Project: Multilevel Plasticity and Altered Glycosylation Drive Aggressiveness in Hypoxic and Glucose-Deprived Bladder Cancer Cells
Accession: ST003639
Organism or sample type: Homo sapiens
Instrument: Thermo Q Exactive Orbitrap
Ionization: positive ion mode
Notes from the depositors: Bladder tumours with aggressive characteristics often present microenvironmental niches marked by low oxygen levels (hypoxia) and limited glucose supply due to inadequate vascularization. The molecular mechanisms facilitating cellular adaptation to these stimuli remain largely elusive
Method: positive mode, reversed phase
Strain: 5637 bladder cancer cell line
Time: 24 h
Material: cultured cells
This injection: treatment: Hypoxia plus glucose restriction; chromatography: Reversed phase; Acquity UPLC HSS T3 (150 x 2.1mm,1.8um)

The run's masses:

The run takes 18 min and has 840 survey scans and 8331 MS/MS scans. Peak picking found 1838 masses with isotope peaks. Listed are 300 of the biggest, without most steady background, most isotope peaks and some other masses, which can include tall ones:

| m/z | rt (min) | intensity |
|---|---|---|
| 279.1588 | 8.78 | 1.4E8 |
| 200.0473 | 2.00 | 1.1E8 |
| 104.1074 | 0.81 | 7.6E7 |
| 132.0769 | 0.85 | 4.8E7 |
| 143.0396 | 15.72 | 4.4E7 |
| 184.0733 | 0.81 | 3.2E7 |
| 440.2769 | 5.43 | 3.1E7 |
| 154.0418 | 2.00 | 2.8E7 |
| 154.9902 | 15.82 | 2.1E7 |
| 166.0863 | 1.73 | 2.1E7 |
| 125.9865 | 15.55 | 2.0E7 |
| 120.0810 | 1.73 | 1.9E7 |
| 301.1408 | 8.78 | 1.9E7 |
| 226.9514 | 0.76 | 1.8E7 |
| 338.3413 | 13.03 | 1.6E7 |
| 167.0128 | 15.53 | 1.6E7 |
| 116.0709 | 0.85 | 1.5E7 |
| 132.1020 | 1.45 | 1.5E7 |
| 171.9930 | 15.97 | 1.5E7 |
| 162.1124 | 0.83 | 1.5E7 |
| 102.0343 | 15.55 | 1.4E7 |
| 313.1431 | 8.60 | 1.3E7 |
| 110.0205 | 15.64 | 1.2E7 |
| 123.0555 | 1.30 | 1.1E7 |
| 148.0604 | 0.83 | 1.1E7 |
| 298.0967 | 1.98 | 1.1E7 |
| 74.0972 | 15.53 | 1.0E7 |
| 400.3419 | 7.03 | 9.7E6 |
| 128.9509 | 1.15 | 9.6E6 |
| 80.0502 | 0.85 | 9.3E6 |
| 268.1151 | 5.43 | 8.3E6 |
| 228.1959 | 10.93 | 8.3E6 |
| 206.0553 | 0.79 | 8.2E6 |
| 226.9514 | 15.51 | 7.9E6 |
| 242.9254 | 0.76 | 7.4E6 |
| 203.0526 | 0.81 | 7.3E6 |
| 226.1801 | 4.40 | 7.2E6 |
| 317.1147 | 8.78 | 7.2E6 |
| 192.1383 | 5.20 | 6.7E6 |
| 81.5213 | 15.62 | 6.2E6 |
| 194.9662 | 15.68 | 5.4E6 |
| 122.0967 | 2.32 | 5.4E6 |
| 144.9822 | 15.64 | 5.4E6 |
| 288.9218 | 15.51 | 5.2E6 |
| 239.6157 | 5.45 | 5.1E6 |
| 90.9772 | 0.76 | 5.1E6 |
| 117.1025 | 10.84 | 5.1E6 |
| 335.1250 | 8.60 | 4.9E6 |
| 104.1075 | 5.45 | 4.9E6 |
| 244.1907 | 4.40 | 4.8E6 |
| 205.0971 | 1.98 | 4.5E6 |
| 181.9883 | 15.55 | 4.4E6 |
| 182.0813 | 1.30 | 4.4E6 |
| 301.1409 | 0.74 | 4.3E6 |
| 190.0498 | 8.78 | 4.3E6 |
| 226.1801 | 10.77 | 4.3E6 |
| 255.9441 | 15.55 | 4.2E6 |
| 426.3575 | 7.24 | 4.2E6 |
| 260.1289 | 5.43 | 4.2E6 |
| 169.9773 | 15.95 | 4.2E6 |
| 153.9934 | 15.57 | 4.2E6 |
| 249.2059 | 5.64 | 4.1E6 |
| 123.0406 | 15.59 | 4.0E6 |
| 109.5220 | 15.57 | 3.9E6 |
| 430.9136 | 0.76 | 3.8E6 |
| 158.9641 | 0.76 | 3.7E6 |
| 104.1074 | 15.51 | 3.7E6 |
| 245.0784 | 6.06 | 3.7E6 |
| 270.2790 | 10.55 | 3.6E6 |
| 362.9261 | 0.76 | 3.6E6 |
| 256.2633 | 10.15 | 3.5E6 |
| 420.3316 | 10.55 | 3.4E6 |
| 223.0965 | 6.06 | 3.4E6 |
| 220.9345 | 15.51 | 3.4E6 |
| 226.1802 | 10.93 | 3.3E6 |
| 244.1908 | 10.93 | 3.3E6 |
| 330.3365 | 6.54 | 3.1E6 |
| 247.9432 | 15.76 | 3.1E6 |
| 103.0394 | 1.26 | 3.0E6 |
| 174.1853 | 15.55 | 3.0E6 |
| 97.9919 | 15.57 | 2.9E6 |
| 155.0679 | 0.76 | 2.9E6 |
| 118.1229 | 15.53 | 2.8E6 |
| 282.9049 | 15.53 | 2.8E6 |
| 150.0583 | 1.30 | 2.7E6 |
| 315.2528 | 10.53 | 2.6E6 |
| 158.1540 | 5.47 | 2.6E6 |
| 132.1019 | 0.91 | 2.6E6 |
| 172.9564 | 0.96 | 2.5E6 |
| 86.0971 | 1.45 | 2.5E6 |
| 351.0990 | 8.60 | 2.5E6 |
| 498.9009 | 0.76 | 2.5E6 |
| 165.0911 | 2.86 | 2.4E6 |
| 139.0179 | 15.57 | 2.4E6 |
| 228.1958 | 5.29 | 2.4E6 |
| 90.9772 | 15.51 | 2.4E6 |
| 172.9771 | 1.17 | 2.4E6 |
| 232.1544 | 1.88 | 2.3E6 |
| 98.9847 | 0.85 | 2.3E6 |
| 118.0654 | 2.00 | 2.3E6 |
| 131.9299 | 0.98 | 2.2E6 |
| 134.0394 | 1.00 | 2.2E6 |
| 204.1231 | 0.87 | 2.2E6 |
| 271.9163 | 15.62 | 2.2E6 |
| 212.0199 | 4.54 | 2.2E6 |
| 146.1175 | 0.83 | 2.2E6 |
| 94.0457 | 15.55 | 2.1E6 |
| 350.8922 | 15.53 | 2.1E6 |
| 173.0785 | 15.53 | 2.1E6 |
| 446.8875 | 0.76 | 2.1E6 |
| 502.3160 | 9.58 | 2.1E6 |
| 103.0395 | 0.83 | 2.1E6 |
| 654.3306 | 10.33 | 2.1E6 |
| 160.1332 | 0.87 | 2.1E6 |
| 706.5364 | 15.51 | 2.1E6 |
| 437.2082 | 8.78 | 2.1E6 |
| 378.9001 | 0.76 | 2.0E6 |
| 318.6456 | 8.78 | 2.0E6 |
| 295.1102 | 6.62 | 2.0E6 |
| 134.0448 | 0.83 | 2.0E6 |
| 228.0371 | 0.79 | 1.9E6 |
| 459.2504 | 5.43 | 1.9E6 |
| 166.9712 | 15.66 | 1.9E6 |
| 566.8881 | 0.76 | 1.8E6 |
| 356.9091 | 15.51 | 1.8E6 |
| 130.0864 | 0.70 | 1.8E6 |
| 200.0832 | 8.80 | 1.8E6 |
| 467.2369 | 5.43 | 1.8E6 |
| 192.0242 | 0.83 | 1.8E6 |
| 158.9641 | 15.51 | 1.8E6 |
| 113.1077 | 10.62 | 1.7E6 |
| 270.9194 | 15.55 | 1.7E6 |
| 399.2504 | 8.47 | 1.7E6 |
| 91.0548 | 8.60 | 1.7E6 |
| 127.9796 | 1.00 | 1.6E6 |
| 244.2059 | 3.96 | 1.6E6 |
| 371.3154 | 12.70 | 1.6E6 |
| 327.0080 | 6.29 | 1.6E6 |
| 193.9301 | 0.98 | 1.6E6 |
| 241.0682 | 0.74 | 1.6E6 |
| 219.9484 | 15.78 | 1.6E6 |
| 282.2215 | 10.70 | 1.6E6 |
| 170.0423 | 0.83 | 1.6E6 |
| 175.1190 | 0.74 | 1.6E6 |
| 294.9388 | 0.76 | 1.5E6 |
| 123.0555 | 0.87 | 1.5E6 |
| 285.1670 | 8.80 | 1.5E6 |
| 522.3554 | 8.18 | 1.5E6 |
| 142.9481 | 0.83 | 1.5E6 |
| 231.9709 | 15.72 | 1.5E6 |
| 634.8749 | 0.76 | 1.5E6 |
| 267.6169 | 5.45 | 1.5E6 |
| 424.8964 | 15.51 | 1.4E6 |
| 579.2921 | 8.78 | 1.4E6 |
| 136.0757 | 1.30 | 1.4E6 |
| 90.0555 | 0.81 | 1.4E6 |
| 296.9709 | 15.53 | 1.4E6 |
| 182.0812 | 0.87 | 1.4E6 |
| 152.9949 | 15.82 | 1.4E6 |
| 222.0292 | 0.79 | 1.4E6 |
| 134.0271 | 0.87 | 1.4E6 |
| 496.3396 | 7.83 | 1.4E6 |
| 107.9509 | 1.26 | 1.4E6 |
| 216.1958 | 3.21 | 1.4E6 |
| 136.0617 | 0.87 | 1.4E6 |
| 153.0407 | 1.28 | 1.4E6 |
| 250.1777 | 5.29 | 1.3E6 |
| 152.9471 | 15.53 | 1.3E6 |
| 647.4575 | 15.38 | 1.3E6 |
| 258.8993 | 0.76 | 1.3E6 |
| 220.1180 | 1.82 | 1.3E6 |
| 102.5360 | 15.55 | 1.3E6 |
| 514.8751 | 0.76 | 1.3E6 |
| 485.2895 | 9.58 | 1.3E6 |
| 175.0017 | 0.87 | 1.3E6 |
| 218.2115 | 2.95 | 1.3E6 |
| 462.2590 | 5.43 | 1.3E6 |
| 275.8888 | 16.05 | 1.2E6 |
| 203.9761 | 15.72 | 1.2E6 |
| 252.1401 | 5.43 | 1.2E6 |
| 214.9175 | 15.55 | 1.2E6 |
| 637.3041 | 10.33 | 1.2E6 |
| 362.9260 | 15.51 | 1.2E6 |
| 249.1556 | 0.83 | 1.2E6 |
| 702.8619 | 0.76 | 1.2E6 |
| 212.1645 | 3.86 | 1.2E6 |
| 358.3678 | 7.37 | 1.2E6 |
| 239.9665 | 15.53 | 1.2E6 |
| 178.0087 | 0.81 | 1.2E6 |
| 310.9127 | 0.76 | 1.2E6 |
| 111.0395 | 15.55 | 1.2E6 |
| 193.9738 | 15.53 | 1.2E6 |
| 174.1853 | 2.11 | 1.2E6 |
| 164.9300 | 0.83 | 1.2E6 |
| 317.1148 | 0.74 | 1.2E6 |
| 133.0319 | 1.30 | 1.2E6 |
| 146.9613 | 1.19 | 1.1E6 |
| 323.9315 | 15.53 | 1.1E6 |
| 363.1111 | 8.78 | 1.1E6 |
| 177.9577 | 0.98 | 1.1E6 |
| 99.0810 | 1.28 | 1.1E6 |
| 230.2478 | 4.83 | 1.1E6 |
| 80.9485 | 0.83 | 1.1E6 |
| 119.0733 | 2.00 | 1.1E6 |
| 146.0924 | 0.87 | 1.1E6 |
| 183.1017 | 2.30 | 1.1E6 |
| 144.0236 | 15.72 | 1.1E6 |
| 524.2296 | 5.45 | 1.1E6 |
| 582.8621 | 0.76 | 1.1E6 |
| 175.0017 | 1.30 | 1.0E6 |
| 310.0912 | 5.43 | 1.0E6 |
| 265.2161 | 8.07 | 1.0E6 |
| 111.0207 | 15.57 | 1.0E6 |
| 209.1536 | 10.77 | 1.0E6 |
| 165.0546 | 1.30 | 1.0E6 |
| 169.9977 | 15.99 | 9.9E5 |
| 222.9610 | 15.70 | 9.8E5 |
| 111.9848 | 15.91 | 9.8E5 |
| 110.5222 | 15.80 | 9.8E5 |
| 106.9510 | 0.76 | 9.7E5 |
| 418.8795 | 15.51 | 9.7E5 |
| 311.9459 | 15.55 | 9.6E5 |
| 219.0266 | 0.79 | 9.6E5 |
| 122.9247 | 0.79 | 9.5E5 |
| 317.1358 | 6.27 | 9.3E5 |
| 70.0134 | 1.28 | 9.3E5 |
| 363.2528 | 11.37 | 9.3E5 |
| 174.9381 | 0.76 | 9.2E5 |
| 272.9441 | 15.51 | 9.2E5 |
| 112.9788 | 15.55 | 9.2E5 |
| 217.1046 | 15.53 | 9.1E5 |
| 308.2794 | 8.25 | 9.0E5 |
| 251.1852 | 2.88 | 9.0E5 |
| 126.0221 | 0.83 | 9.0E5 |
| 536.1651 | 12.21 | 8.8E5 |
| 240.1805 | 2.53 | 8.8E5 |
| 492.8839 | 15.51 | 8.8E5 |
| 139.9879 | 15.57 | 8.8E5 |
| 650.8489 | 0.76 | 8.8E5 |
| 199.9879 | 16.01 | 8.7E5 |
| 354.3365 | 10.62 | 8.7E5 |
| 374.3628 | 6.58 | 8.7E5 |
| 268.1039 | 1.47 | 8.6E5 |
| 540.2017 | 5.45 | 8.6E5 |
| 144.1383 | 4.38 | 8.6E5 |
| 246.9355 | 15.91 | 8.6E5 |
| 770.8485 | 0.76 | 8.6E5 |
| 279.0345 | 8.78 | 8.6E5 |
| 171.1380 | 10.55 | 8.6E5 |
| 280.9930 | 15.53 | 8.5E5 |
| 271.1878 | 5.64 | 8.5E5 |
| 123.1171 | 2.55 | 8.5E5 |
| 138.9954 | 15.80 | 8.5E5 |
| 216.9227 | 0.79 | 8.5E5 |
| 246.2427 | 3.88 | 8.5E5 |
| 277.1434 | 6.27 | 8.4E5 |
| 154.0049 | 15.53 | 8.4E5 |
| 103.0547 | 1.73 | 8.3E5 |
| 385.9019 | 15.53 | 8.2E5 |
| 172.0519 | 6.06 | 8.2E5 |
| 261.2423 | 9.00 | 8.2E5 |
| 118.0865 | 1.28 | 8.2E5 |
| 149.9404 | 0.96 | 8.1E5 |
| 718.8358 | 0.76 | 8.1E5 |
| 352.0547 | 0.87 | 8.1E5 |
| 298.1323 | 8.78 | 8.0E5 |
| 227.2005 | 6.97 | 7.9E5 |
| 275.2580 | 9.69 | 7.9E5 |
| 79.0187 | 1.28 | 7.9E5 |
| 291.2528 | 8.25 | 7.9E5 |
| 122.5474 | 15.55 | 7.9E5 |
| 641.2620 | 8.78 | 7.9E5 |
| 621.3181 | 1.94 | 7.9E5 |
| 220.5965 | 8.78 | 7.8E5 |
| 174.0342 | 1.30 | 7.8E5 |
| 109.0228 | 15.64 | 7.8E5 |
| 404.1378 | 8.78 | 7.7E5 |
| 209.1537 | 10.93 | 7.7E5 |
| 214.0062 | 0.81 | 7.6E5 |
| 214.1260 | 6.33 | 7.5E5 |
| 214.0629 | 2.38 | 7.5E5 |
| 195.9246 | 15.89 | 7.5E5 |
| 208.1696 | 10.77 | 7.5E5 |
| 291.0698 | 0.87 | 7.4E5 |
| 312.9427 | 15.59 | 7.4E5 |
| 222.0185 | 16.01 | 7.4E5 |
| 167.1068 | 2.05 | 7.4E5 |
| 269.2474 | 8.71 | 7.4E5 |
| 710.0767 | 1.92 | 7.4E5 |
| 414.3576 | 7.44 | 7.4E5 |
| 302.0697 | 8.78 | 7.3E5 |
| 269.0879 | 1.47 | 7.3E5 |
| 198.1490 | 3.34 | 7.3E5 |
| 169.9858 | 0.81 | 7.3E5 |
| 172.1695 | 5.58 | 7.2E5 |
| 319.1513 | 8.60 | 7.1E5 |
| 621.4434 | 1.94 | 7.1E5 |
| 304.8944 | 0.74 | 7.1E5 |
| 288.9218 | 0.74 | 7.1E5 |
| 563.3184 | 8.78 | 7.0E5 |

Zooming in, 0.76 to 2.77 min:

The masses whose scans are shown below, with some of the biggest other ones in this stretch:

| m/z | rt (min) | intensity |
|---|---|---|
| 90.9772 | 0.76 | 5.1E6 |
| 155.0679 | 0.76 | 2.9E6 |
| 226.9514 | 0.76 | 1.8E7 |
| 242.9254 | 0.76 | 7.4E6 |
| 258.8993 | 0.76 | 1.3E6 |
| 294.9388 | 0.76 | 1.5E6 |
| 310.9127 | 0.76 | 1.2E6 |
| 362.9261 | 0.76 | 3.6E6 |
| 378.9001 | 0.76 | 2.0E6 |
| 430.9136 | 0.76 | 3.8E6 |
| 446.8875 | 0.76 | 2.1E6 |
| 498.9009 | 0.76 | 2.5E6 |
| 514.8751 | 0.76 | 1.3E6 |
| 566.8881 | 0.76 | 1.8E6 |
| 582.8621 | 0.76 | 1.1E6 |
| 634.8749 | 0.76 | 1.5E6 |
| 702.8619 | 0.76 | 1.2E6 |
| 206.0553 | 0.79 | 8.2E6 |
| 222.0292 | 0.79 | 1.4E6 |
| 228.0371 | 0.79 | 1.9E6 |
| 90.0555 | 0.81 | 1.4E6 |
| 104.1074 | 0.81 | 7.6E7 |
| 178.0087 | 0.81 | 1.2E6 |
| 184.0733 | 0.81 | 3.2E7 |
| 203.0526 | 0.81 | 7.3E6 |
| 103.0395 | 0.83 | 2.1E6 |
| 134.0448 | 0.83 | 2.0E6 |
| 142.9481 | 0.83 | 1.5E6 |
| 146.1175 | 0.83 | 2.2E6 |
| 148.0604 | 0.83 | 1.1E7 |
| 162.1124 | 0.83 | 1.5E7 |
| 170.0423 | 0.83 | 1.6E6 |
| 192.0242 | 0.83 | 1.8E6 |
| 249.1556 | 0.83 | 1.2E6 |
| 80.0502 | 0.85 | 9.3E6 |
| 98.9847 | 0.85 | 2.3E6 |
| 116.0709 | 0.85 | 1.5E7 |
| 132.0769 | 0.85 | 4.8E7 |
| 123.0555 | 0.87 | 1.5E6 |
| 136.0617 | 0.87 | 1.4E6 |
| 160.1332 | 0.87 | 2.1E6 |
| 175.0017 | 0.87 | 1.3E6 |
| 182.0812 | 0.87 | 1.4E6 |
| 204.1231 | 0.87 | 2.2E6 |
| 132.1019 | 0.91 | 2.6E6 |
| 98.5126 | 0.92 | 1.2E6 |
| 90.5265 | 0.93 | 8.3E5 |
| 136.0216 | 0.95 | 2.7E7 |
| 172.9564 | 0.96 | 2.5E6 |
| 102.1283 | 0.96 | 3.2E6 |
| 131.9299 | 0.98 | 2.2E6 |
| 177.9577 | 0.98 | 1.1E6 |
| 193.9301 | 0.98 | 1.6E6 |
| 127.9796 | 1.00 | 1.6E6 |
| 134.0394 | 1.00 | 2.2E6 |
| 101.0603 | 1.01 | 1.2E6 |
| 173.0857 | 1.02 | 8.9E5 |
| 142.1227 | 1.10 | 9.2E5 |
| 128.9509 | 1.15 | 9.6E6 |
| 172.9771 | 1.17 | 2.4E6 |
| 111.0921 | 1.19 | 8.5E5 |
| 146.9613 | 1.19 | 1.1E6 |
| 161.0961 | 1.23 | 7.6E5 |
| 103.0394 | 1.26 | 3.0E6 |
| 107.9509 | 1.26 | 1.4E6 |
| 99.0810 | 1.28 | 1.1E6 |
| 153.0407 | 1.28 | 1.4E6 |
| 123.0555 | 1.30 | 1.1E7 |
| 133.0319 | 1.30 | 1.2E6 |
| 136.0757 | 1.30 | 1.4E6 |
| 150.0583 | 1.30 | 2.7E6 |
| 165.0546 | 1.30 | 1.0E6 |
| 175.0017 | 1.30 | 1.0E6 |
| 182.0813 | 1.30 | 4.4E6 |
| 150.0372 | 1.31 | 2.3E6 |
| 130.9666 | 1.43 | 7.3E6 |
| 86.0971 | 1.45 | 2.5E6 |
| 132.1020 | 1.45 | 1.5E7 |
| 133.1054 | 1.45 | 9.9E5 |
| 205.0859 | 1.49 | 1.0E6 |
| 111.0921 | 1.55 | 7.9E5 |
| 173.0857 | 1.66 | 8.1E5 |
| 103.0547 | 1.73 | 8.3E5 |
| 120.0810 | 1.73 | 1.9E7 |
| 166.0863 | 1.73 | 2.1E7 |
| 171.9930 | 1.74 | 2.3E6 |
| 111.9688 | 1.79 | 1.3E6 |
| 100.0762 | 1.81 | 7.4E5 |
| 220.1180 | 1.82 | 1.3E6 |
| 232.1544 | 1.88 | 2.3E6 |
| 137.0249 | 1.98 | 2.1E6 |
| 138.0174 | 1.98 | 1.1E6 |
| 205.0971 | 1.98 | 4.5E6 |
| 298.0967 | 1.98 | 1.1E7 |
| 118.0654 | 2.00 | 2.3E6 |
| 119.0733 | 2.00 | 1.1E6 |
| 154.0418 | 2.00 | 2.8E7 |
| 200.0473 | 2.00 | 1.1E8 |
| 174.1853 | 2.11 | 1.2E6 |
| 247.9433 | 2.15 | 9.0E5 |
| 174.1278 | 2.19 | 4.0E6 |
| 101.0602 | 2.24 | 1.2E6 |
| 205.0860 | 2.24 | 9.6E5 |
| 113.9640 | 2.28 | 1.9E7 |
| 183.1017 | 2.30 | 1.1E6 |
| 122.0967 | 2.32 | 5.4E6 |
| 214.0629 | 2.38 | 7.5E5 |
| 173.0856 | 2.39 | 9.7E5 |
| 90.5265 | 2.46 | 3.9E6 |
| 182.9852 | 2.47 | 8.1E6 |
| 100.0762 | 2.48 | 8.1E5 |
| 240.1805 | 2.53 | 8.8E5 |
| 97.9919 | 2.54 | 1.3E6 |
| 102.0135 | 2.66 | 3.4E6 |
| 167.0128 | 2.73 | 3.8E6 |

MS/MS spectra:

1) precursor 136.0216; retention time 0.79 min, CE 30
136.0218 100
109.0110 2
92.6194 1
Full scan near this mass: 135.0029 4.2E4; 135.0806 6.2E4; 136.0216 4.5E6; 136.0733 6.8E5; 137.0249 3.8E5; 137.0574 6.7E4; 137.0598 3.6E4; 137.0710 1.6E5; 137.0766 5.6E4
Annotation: The ion is C7H6NS+. A better scan would help confirm this. Estimated probability 0.97.
Peak assignments:
  m/z 136.0218 C7H6NS+ (precursor)
  m/z 109.0110 C6H5S+

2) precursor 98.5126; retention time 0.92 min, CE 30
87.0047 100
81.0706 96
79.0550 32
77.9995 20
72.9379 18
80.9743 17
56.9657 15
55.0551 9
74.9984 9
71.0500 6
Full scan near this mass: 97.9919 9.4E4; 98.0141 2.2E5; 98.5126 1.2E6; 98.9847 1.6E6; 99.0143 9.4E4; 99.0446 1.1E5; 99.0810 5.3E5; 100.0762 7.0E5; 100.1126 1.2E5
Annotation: No confident match or formula. The spectrum may be mixed.

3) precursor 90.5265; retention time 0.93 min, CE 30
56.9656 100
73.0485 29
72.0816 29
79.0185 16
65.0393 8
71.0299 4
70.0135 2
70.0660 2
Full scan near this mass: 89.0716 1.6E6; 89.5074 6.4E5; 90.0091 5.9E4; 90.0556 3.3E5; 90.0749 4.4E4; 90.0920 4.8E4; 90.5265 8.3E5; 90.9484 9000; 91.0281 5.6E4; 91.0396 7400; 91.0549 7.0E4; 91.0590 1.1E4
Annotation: Unknown.

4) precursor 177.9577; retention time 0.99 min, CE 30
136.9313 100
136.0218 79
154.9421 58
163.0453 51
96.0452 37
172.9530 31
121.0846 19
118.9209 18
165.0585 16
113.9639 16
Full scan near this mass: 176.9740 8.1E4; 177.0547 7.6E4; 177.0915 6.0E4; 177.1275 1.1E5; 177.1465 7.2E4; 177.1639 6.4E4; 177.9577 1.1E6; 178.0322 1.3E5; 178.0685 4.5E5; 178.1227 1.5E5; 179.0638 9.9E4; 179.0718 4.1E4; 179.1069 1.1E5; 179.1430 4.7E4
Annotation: Unknown.

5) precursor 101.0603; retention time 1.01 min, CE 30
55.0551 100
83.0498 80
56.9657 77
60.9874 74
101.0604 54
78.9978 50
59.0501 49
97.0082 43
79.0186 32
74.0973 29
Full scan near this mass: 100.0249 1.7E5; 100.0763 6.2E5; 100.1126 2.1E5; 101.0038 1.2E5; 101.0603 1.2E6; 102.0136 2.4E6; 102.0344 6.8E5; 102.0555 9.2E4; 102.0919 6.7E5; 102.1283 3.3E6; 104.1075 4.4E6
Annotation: Ion C5H9O2+, likely [M+H]+ of C5H8O2; structure open.

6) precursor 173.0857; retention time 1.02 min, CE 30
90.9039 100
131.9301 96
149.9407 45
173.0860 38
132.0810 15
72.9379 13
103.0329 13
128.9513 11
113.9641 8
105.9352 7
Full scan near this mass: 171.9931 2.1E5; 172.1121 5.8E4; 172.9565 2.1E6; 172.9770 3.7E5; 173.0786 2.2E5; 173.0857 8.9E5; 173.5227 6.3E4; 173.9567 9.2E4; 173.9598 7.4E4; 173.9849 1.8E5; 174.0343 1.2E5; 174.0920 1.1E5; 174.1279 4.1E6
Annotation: Best ion formula, uncertain: C6H13N4S+. Much of the strong signal is not assigned to this ion. The spectrum may be mixed.

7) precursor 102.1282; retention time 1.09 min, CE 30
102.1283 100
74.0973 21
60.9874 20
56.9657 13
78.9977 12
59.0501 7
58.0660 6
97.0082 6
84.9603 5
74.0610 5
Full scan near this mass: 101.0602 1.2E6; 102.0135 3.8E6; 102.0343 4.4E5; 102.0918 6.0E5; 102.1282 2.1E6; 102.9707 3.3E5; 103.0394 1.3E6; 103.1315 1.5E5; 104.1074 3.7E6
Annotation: Best ion formula, uncertain: C6H16N+. A better scan would help confirm this. The spectrum may be mixed.

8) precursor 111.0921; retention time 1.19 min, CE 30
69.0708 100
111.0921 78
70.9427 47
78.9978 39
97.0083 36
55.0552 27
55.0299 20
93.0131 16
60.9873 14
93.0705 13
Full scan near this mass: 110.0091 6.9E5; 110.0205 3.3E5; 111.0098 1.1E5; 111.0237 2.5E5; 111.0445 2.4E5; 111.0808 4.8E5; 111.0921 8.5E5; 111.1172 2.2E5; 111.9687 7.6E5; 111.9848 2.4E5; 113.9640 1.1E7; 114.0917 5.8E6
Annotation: Fragments with one fitting formula: 69.0708 C5H9+, 55.0552 C4H7+, 55.0299 C2H3N2+. The spectrum may be mixed.

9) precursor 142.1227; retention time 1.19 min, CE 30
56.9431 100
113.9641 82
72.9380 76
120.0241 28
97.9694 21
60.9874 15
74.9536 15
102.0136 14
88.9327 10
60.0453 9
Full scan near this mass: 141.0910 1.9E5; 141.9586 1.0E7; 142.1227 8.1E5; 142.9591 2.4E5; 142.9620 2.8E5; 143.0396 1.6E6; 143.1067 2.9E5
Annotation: Reads as inorganic or metal-containing ion. Estimated probability 0.80. The spectrum may be mixed.

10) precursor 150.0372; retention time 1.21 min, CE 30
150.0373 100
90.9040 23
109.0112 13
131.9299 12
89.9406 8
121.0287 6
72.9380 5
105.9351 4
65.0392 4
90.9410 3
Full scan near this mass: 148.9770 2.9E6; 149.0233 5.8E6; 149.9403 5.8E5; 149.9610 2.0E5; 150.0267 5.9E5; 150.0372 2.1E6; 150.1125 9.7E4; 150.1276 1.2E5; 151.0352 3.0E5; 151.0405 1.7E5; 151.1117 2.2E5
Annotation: The ion is C8H8NS+.

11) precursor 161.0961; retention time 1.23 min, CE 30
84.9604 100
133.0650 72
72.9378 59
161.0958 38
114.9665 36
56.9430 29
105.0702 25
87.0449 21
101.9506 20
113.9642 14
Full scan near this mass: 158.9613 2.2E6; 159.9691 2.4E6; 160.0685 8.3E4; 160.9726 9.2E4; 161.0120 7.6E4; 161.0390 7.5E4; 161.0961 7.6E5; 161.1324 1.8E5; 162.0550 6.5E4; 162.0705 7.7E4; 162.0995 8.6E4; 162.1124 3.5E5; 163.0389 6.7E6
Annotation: Best ion formula, uncertain: C11H13O+. The call may need more than this one scan. Much of the strong signal is not assigned to this ion.

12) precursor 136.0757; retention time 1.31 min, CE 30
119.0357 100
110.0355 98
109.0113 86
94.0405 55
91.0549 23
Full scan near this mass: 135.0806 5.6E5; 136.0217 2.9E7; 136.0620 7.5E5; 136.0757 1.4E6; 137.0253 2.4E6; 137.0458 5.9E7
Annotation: Best ion formula, uncertain: C8H10NO+. Possibly formed in the source. The spectrum may be mixed.

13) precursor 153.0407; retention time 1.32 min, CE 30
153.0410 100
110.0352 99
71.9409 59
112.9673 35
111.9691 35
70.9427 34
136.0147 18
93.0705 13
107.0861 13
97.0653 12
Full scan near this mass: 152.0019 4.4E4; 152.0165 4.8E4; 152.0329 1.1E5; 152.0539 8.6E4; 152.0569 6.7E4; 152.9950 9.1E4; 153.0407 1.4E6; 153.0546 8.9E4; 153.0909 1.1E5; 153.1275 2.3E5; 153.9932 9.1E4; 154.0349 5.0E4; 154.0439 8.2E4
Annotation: Ion C5H5N4O2+, likely [M+H]+ of C5H4N4O2; structure open.

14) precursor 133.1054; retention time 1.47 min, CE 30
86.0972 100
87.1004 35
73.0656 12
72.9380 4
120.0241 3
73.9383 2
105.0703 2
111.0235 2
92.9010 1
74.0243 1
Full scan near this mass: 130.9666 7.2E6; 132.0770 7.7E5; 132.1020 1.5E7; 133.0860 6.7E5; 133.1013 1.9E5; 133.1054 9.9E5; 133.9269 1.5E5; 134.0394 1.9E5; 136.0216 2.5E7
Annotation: Ion C6H14NO2+, likely [M+H]+ of C6H13NO2; structure open. Estimated probability 0.92. Class: Carboxylic acids and derivatives. The selected precursor is its M+1 isotope peak. The spectrum may be mixed.

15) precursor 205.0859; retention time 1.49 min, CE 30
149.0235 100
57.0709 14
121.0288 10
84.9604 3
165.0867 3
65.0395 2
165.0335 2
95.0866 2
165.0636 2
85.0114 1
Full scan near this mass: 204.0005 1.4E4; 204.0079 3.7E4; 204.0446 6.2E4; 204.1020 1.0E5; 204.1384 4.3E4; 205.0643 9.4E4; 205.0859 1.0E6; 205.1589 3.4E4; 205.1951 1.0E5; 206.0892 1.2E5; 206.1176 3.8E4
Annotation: Likely Monobutyl phthalate, CCCCOC(=O)c1ccccc1C(=O)O or a close isomer (C12H14O4, [M+H-H2O]+). Estimated probability 0.86. Class: Benzene and substituted derivatives.
Peak assignments:
  m/z 149.0235 C8H5O3+
  m/z 121.0288 C7H5O2+
  m/z 57.0709 C4H9+
Structure candidates for C12H14O4 [M+H-H2O]+, most likely first:
  48% Monobutyl phthalate, CCCCOC(=O)c1ccccc1C(=O)O
  52% other

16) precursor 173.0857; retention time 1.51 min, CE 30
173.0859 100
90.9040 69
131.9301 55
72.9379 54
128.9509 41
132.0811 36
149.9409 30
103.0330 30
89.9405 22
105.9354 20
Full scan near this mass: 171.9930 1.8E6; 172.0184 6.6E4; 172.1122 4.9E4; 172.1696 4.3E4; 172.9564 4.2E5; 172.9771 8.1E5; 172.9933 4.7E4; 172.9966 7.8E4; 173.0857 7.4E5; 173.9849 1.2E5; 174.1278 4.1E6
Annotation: Best ion formula, uncertain: C6H13N4S+. Much of the strong signal is not assigned to this ion. The spectrum may be mixed.

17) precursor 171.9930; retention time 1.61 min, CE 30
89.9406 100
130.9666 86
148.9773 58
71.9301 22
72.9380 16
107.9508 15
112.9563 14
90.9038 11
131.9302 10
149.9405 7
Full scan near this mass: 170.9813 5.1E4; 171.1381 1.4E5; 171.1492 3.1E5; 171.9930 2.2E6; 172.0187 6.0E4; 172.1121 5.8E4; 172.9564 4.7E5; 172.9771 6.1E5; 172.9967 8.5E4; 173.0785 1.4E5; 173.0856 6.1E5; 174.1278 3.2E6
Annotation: Reads as inorganic or metal-containing ion. Estimated probability 0.80.

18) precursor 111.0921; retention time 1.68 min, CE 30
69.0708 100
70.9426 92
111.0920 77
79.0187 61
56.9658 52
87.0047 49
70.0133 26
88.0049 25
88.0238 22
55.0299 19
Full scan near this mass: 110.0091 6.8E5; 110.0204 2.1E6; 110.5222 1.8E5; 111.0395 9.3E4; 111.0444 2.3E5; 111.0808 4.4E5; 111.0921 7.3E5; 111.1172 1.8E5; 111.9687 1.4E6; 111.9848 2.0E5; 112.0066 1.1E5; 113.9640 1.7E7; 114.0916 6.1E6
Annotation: Best ion formula, uncertain: C6H11N2+. The call may need more than this one scan. Much of the strong signal is not assigned to this ion. The spectrum may be mixed.

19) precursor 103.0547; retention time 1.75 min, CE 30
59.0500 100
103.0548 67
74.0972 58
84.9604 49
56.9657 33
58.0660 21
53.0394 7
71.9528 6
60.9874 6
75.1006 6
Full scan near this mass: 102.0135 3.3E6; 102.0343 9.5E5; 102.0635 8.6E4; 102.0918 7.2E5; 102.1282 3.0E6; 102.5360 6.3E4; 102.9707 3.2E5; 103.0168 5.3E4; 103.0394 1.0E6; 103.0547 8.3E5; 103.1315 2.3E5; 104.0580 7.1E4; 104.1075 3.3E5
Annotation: Best ion formula, uncertain: C8H7+. Another ion of the same compound would help confirm this. The spectrum may be mixed.

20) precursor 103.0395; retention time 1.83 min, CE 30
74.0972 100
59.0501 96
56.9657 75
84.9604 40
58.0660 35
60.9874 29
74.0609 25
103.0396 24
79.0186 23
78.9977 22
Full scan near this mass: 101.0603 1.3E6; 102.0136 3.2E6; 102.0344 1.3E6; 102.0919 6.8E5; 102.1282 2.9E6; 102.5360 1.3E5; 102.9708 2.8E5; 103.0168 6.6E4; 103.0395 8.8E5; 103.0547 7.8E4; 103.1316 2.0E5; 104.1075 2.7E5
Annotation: Best ion formula, uncertain: C4H7O3+. The call may need more than this one scan.

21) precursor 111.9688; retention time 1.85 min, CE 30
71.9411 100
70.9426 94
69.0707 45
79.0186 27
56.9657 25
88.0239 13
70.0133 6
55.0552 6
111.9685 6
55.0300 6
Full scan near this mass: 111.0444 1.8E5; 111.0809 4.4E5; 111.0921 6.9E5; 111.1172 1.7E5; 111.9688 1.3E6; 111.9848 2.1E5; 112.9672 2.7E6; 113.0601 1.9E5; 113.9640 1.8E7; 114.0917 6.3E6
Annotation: No annotation.

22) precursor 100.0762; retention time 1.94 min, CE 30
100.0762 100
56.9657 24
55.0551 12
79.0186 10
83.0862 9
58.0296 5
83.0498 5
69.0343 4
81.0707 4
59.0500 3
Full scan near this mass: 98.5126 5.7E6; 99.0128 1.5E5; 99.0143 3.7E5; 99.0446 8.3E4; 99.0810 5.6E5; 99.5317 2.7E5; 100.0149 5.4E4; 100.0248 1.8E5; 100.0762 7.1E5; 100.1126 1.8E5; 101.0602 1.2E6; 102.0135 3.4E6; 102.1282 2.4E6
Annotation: Best ion formula, uncertain: C5H10NO+. The spectrum may be mixed.

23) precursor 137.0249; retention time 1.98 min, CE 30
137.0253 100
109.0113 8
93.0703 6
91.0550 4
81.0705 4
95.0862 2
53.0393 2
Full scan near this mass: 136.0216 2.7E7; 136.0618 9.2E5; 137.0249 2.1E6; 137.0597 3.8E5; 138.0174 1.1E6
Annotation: Not annotated.

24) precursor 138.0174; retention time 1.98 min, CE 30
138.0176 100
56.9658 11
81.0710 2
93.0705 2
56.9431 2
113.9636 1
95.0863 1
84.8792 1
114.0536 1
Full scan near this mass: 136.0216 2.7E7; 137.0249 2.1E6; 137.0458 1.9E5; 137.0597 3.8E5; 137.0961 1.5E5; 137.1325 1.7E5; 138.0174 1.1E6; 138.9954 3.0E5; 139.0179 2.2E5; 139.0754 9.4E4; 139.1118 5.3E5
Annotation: No confident match or formula.

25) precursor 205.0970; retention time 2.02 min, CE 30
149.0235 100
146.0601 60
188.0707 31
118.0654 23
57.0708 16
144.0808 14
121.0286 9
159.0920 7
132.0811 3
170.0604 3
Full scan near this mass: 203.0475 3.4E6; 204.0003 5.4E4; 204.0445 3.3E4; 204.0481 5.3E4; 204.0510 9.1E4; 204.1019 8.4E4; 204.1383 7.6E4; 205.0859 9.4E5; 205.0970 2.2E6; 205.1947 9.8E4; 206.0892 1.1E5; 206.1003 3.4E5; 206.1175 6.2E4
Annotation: [M+H]+ of C11H12N2O2; best candidate, uncertain: Tryptophan, NC(Cc1c[nH]c2ccccc12)C(=O)O. Estimated probability 0.60. Class: Indoles and derivatives.
Peak assignments:
  m/z 188.0707 C11H10NO2+
  m/z 159.0920 C10H11N2+
  m/z 146.0601 C9H8NO+
  m/z 144.0808 C10H10N+
  m/z 121.0286 C7H5O2+
  m/z 118.0654 C8H8N+
  m/z 57.0708 C4H9+
Structure candidates for C11H12N2O2 [M+H]+, most likely first:
  60% Tryptophan, NC(Cc1c[nH]c2ccccc12)C(=O)O
  3% 2-(1H-indol-3-ylmethylamino)acetic acid, O=C(O)CNCc1c[nH]c2ccccc12
  37% other

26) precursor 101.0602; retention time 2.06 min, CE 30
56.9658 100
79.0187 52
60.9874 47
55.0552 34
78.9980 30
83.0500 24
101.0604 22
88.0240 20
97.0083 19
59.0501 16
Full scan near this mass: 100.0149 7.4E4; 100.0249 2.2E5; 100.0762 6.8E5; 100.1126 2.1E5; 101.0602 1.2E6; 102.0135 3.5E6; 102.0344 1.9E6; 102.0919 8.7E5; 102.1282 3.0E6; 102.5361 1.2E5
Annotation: Ion C5H9O2+, likely [M+H]+ of C5H8O2; structure open. Much of the strong signal is not assigned to this ion.

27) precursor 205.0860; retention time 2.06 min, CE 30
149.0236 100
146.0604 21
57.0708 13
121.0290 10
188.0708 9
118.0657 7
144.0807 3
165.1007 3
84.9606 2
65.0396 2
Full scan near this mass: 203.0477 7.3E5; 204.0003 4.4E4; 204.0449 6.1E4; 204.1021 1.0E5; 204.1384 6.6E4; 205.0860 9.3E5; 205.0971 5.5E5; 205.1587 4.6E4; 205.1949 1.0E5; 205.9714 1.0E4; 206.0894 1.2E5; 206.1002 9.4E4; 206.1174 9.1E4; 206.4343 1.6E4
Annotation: Likely Monobutyl phthalate, CCCCOC(=O)c1ccccc1C(=O)O or a close isomer (C12H14O4, [M+H-H2O]+). Estimated probability 0.84. Class: Benzene and substituted derivatives.
Peak assignments:
  m/z 149.0236 C8H5O3+
  m/z 121.0290 C7H5O2+
  m/z 57.0708 C4H9+
Structure candidates for C12H14O4 [M+H-H2O]+, most likely first:
  46% Monobutyl phthalate, CCCCOC(=O)c1ccccc1C(=O)O
  54% other

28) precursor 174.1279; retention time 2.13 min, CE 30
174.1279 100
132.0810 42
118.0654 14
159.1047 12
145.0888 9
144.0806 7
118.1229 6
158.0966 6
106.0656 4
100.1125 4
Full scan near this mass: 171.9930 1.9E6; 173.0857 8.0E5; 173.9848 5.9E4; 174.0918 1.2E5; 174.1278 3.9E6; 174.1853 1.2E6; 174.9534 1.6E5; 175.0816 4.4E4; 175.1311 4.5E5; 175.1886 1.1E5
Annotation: [M+H]+ of C12H15N, probably 2,2,4-Trimethyl-1,2-dihydroquinoline, CC1=CC(C)(C)Nc2ccccc21. Estimated probability 0.87. Class: Quinolines and derivatives.
Peak assignments:
  m/z 174.1279 C12H16N+ (precursor)
  m/z 159.1047 C11H13N+•
  m/z 158.0966 C11H12N+
  m/z 145.0888 C10H11N+•
  m/z 144.0806 C10H10N+
  m/z 132.0810 C9H10N+
  m/z 118.0654 C8H8N+
  m/z 106.0656 C7H8N+
Structure candidates for C12H15N [M+H]+, most likely first:
  87% 2,2,4-Trimethyl-1,2-dihydroquinoline, CC1=CC(C)(C)Nc2ccccc21
  13% other

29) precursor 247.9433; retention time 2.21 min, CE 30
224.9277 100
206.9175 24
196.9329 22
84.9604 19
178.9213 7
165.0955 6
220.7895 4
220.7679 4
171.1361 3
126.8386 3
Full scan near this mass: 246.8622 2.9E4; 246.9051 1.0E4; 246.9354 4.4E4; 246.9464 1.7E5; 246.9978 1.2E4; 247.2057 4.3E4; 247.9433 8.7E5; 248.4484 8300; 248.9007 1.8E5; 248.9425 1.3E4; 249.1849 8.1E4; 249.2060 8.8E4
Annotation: Reads as inorganic or metal-containing ion. Estimated probability 0.80.

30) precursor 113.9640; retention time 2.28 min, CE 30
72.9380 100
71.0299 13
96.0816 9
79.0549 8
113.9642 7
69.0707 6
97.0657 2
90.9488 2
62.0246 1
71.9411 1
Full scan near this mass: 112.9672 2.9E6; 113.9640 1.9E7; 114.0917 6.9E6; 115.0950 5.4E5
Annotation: Not annotated.

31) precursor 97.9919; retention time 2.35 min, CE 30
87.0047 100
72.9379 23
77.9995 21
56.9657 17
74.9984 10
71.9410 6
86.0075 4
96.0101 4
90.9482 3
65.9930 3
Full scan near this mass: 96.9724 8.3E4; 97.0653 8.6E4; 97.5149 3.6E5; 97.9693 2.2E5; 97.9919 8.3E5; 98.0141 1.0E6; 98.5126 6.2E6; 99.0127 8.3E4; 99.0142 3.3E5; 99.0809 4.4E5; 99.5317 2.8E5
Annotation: Probably not a sample metabolite as such: magnesium adduct ion, MgC2H4NS+. A better scan would help confirm this. Estimated probability 0.89. The spectrum may be mixed.

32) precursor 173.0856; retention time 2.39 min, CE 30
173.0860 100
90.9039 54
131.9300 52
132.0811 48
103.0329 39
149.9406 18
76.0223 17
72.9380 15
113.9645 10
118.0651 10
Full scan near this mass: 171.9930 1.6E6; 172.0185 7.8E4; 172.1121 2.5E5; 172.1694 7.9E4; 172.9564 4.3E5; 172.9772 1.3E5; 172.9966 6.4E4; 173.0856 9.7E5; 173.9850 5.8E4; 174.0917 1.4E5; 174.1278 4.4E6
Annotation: Best ion formula, uncertain: C6H13N4S+. Much of the strong signal is not assigned to this ion.

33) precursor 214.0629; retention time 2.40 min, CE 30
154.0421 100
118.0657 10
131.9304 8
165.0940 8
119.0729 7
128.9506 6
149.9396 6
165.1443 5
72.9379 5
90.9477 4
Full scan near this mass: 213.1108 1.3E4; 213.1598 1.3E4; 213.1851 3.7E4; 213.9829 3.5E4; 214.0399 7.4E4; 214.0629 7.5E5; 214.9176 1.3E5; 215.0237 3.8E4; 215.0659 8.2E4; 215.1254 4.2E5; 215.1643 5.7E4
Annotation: Ion C10H13ClNO2+, likely [M+H]+ of C10H12ClNO2; structure open. The call may need more than this one scan. Estimated probability 0.70.
Peak assignments:
  m/z 154.0421 C8H9ClN+
  m/z 118.0657 C8H8N+

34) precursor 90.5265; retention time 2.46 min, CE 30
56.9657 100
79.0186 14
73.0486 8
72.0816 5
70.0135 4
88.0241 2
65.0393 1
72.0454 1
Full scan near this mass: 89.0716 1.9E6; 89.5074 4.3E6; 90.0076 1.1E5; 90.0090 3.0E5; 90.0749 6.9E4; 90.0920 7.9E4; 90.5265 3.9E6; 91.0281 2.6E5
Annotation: No confident match or formula.

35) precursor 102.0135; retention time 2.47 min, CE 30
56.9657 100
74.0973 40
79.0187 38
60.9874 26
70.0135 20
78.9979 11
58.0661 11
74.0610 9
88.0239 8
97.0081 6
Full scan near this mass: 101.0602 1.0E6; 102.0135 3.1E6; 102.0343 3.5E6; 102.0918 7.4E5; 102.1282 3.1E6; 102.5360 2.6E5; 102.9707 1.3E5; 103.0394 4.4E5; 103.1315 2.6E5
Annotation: Not annotated. The spectrum may be mixed.

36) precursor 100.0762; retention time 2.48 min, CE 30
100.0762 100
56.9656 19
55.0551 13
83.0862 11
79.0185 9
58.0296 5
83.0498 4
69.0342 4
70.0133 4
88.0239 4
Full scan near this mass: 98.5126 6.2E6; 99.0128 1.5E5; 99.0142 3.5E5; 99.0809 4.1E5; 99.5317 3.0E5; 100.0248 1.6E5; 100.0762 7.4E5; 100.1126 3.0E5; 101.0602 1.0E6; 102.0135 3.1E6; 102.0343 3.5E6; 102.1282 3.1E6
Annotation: Best ion formula, uncertain: C5H10NO+. The spectrum may be mixed.

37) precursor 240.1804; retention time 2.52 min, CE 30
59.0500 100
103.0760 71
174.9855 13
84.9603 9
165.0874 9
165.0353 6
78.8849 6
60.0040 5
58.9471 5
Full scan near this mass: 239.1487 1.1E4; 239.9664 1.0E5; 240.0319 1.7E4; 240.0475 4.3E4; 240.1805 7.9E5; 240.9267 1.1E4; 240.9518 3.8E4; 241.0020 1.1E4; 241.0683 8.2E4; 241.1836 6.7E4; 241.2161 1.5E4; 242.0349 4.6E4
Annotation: [M+NH4]+ of C10H22O5; best candidate, uncertain: Tetraglyme, COCCOCCOCCOCCOC. The call may need more than this one scan. Estimated probability 0.67.
Peak assignments:
  m/z 103.0760 C5H11O2+
  m/z 59.0500 C3H7O+
Structure candidates for C10H22O5 [M+NH4]+, most likely first:
  67% Tetraglyme, COCCOCCOCCOCCOC
  33% other

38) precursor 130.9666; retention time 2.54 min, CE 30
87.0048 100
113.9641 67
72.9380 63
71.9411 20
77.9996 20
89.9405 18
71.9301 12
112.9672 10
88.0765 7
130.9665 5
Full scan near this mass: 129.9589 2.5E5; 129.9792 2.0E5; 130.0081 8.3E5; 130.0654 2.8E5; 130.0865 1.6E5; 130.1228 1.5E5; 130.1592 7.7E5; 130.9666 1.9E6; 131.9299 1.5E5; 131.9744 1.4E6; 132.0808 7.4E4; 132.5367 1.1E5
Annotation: Reads as inorganic or metal-containing ion. Estimated probability 0.80.

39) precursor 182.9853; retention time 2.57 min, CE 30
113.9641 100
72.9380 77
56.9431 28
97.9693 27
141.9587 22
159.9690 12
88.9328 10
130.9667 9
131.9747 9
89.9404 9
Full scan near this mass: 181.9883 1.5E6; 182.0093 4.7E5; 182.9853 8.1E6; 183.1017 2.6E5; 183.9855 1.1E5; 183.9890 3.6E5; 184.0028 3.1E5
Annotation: Reads as inorganic or metal-containing ion. Estimated probability 0.80.

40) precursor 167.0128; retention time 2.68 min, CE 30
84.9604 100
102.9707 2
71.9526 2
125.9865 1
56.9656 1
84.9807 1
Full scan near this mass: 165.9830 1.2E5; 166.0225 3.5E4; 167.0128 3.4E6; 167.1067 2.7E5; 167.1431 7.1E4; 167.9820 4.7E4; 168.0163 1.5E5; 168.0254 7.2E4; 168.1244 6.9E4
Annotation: Reads as inorganic or metal-containing ion. Estimated probability 0.80.

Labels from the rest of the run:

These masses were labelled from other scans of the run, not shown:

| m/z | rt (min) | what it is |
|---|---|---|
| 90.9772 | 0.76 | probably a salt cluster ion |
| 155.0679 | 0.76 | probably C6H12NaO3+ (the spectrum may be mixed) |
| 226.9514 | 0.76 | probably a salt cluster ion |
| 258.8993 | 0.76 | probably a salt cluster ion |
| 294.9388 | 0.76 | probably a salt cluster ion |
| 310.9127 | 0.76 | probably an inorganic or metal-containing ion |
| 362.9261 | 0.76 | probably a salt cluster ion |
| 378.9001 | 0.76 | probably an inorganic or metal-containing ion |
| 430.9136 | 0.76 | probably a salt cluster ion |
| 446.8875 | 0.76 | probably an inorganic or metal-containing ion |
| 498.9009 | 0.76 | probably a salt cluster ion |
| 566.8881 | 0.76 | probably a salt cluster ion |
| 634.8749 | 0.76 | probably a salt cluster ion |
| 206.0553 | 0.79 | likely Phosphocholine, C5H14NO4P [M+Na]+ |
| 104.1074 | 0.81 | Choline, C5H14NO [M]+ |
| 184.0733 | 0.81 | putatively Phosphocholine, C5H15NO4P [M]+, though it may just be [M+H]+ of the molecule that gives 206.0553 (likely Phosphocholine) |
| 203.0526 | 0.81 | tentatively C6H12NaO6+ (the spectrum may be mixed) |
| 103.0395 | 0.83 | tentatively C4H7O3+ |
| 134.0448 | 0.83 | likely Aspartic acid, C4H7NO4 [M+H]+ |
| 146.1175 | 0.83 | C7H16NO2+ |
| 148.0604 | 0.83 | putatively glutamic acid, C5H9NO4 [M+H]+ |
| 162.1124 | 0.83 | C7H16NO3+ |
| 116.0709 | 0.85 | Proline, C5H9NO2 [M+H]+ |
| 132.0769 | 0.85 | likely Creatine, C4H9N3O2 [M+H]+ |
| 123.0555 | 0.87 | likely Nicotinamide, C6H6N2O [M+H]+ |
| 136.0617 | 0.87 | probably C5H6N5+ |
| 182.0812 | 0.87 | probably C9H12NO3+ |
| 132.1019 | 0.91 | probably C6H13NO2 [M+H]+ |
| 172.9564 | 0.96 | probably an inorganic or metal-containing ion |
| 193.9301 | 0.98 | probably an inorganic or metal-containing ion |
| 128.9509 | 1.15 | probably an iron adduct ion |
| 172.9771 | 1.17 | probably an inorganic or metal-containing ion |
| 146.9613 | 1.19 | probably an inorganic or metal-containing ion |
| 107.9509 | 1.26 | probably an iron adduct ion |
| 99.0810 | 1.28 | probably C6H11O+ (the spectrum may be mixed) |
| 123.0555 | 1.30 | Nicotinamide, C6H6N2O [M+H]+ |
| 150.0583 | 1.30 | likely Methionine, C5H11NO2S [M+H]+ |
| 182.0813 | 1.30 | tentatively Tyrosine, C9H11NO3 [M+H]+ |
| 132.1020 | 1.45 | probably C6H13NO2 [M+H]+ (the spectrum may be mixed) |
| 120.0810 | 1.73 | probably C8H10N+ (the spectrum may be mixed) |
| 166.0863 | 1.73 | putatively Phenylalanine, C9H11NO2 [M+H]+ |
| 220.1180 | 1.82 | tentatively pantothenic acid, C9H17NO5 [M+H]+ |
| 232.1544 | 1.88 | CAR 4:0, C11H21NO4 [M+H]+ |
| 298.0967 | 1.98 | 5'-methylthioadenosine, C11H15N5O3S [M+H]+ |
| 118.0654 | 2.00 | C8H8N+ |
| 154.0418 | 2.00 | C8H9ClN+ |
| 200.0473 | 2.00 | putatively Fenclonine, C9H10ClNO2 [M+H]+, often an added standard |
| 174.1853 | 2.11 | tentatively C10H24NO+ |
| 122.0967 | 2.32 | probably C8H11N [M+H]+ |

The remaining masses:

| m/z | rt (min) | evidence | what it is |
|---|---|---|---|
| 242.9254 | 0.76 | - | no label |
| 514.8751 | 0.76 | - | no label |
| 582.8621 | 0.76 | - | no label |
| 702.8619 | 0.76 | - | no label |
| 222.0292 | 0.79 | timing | probably [M+K]+ of the molecule that gives 206.0553 (likely Phosphocholine) |
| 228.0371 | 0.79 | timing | probably [M+2Na-H]+ of the molecule that gives 206.0553 (likely Phosphocholine) |
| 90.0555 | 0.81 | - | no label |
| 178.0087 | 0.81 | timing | probably [M+2Na-H]+ of the molecule that gives 134.0448 (likely Aspartic acid) |
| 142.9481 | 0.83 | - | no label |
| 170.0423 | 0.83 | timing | probably [M+Na]+ of the molecule that gives 148.0604 (putatively glutamic acid) |
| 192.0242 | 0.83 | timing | probably [M+2Na-H]+ of the molecule that gives 148.0604 (putatively glutamic acid) |
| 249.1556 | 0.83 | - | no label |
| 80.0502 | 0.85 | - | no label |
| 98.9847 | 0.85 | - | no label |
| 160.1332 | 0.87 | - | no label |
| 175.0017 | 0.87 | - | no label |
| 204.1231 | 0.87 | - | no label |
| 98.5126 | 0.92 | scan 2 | no label |
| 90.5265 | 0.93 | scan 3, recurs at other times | no label (perhaps background, or a peak's tail) |
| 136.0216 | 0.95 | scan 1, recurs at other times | probably C7H6NS+ (perhaps background, or a peak's tail) |
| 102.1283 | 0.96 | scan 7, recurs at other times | tentatively C6H16N+ (the spectrum may be mixed) (perhaps background, or a peak's tail) |
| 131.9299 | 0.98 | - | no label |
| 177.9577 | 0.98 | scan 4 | no label |
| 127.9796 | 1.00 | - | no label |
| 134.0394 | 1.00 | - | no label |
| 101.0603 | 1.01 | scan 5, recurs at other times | probably C5H8O2 [M+H]+ (perhaps background, or a peak's tail) |
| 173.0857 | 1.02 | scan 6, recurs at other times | tentatively C6H13N4S+ (the spectrum may be mixed) (perhaps background, or a peak's tail) |
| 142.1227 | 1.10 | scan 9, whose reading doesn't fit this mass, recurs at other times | no label (perhaps background, or a peak's tail) |
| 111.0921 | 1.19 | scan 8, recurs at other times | no label (perhaps background, or a peak's tail) |
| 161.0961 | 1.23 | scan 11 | tentatively C11H13O+ (the spectrum may be mixed) |
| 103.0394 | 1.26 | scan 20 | tentatively C4H7O3+ |
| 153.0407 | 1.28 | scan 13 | probably C5H4N4O2 [M+H]+ |
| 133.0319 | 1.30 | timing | probably [M+H-NH3]+ of the molecule that gives 150.0583 (likely Methionine) |
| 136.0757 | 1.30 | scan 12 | tentatively C8H10NO+ (the spectrum may be mixed) |
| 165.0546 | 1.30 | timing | probably [M+H-NH3]+ of the molecule that gives 182.0813 (tentatively Tyrosine) |
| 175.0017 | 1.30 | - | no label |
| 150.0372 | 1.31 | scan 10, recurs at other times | probably C8H8NS+ (perhaps background, or a peak's tail) |
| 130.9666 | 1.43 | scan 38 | probably an inorganic or metal-containing ion |
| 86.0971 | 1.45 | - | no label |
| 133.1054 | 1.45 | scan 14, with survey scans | probably an isotope peak of 132.1020 |
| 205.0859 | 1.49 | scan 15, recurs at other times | likely Monobutyl phthalate or an isomer, C12H14O4 [M+H-H2O]+, usually a lab contaminant (perhaps background, or a peak's tail) |
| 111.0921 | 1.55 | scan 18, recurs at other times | tentatively C6H11N2+ (the spectrum may be mixed) (perhaps background, or a peak's tail) |
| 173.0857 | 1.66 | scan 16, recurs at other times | tentatively C6H13N4S+ (the spectrum may be mixed) (perhaps background, or a peak's tail) |
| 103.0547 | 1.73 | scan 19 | tentatively C8H7+ (the spectrum may be mixed) |
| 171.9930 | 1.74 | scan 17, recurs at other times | probably an inorganic or metal-containing ion (perhaps background, or a peak's tail) |
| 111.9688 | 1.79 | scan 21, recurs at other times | no label (perhaps background, or a peak's tail) |
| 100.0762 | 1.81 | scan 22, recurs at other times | tentatively C5H10NO+ (the spectrum may be mixed) (perhaps background, or a peak's tail) |
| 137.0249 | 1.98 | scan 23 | no label |
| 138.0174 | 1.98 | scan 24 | no label |
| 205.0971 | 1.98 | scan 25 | tentatively Tryptophan, C11H12N2O2 [M+H]+ |
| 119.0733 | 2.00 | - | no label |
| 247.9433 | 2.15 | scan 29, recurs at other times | probably an inorganic or metal-containing ion (perhaps background, or a peak's tail) |
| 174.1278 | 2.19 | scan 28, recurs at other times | likely 2,2,4-Trimethyl-1,2-dihydroquinoline, C12H15N [M+H]+, usually a lab contaminant (perhaps background, or a peak's tail) |
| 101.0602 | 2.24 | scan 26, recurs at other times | probably C5H8O2 [M+H]+ (the spectrum may be mixed) (perhaps background, or a peak's tail) |
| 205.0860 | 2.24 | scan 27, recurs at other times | likely Monobutyl phthalate or an isomer, C12H14O4 [M+H-H2O]+, usually a lab contaminant (perhaps background, or a peak's tail) |
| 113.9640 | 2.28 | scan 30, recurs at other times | no label (perhaps background, or a peak's tail) |
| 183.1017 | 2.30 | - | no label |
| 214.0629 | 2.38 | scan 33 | probably C10H12ClNO2 [M+H]+ |
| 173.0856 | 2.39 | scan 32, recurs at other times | tentatively C6H13N4S+ (the spectrum may be mixed) (perhaps background, or a peak's tail) |
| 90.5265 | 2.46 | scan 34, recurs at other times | no label (perhaps background, or a peak's tail) |
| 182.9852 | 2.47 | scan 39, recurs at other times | probably an inorganic or metal-containing ion (perhaps background, or a peak's tail) |
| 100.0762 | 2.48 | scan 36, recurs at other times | tentatively C5H10NO+ (the spectrum may be mixed) (perhaps background, or a peak's tail) |
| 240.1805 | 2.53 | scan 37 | tentatively Tetraglyme, C10H22O5 [M+NH4]+, usually a lab contaminant |
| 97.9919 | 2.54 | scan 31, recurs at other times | probably a magnesium adduct ion (perhaps background, or a peak's tail) |
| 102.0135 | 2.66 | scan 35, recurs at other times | no label (perhaps background, or a peak's tail) |
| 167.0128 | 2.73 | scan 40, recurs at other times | probably an inorganic or metal-containing ion (perhaps background, or a peak's tail) |

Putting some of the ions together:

- At 0.79 min, 3 masses probably come from one molecule, likely Phosphocholine (C5H14NO4P): 206.0553 [M+Na]+, 222.0292 [M+K]+ and 228.0371 [M+2Na-H]+.
- At 0.83 min, 3 masses probably come from one molecule, putatively glutamic acid (C5H9NO4): 148.0604 [M+H]+, 170.0423 [M+Na]+ and 192.0242 [M+2Na-H]+.
- At 0.83 min, 2 masses probably come from one molecule, likely Aspartic acid (C4H7NO4): 134.0448 [M+H]+ and 178.0087 [M+2Na-H]+.
- At 1.30 min, 2 masses probably come from one molecule, likely Methionine (C5H11NO2S): 150.0583 [M+H]+ and 133.0319 [M+H-NH3]+.
- At 1.30 min, 2 masses probably come from one molecule, tentatively Tyrosine (C9H11NO3): 182.0813 [M+H]+ and 165.0546 [M+H-NH3]+.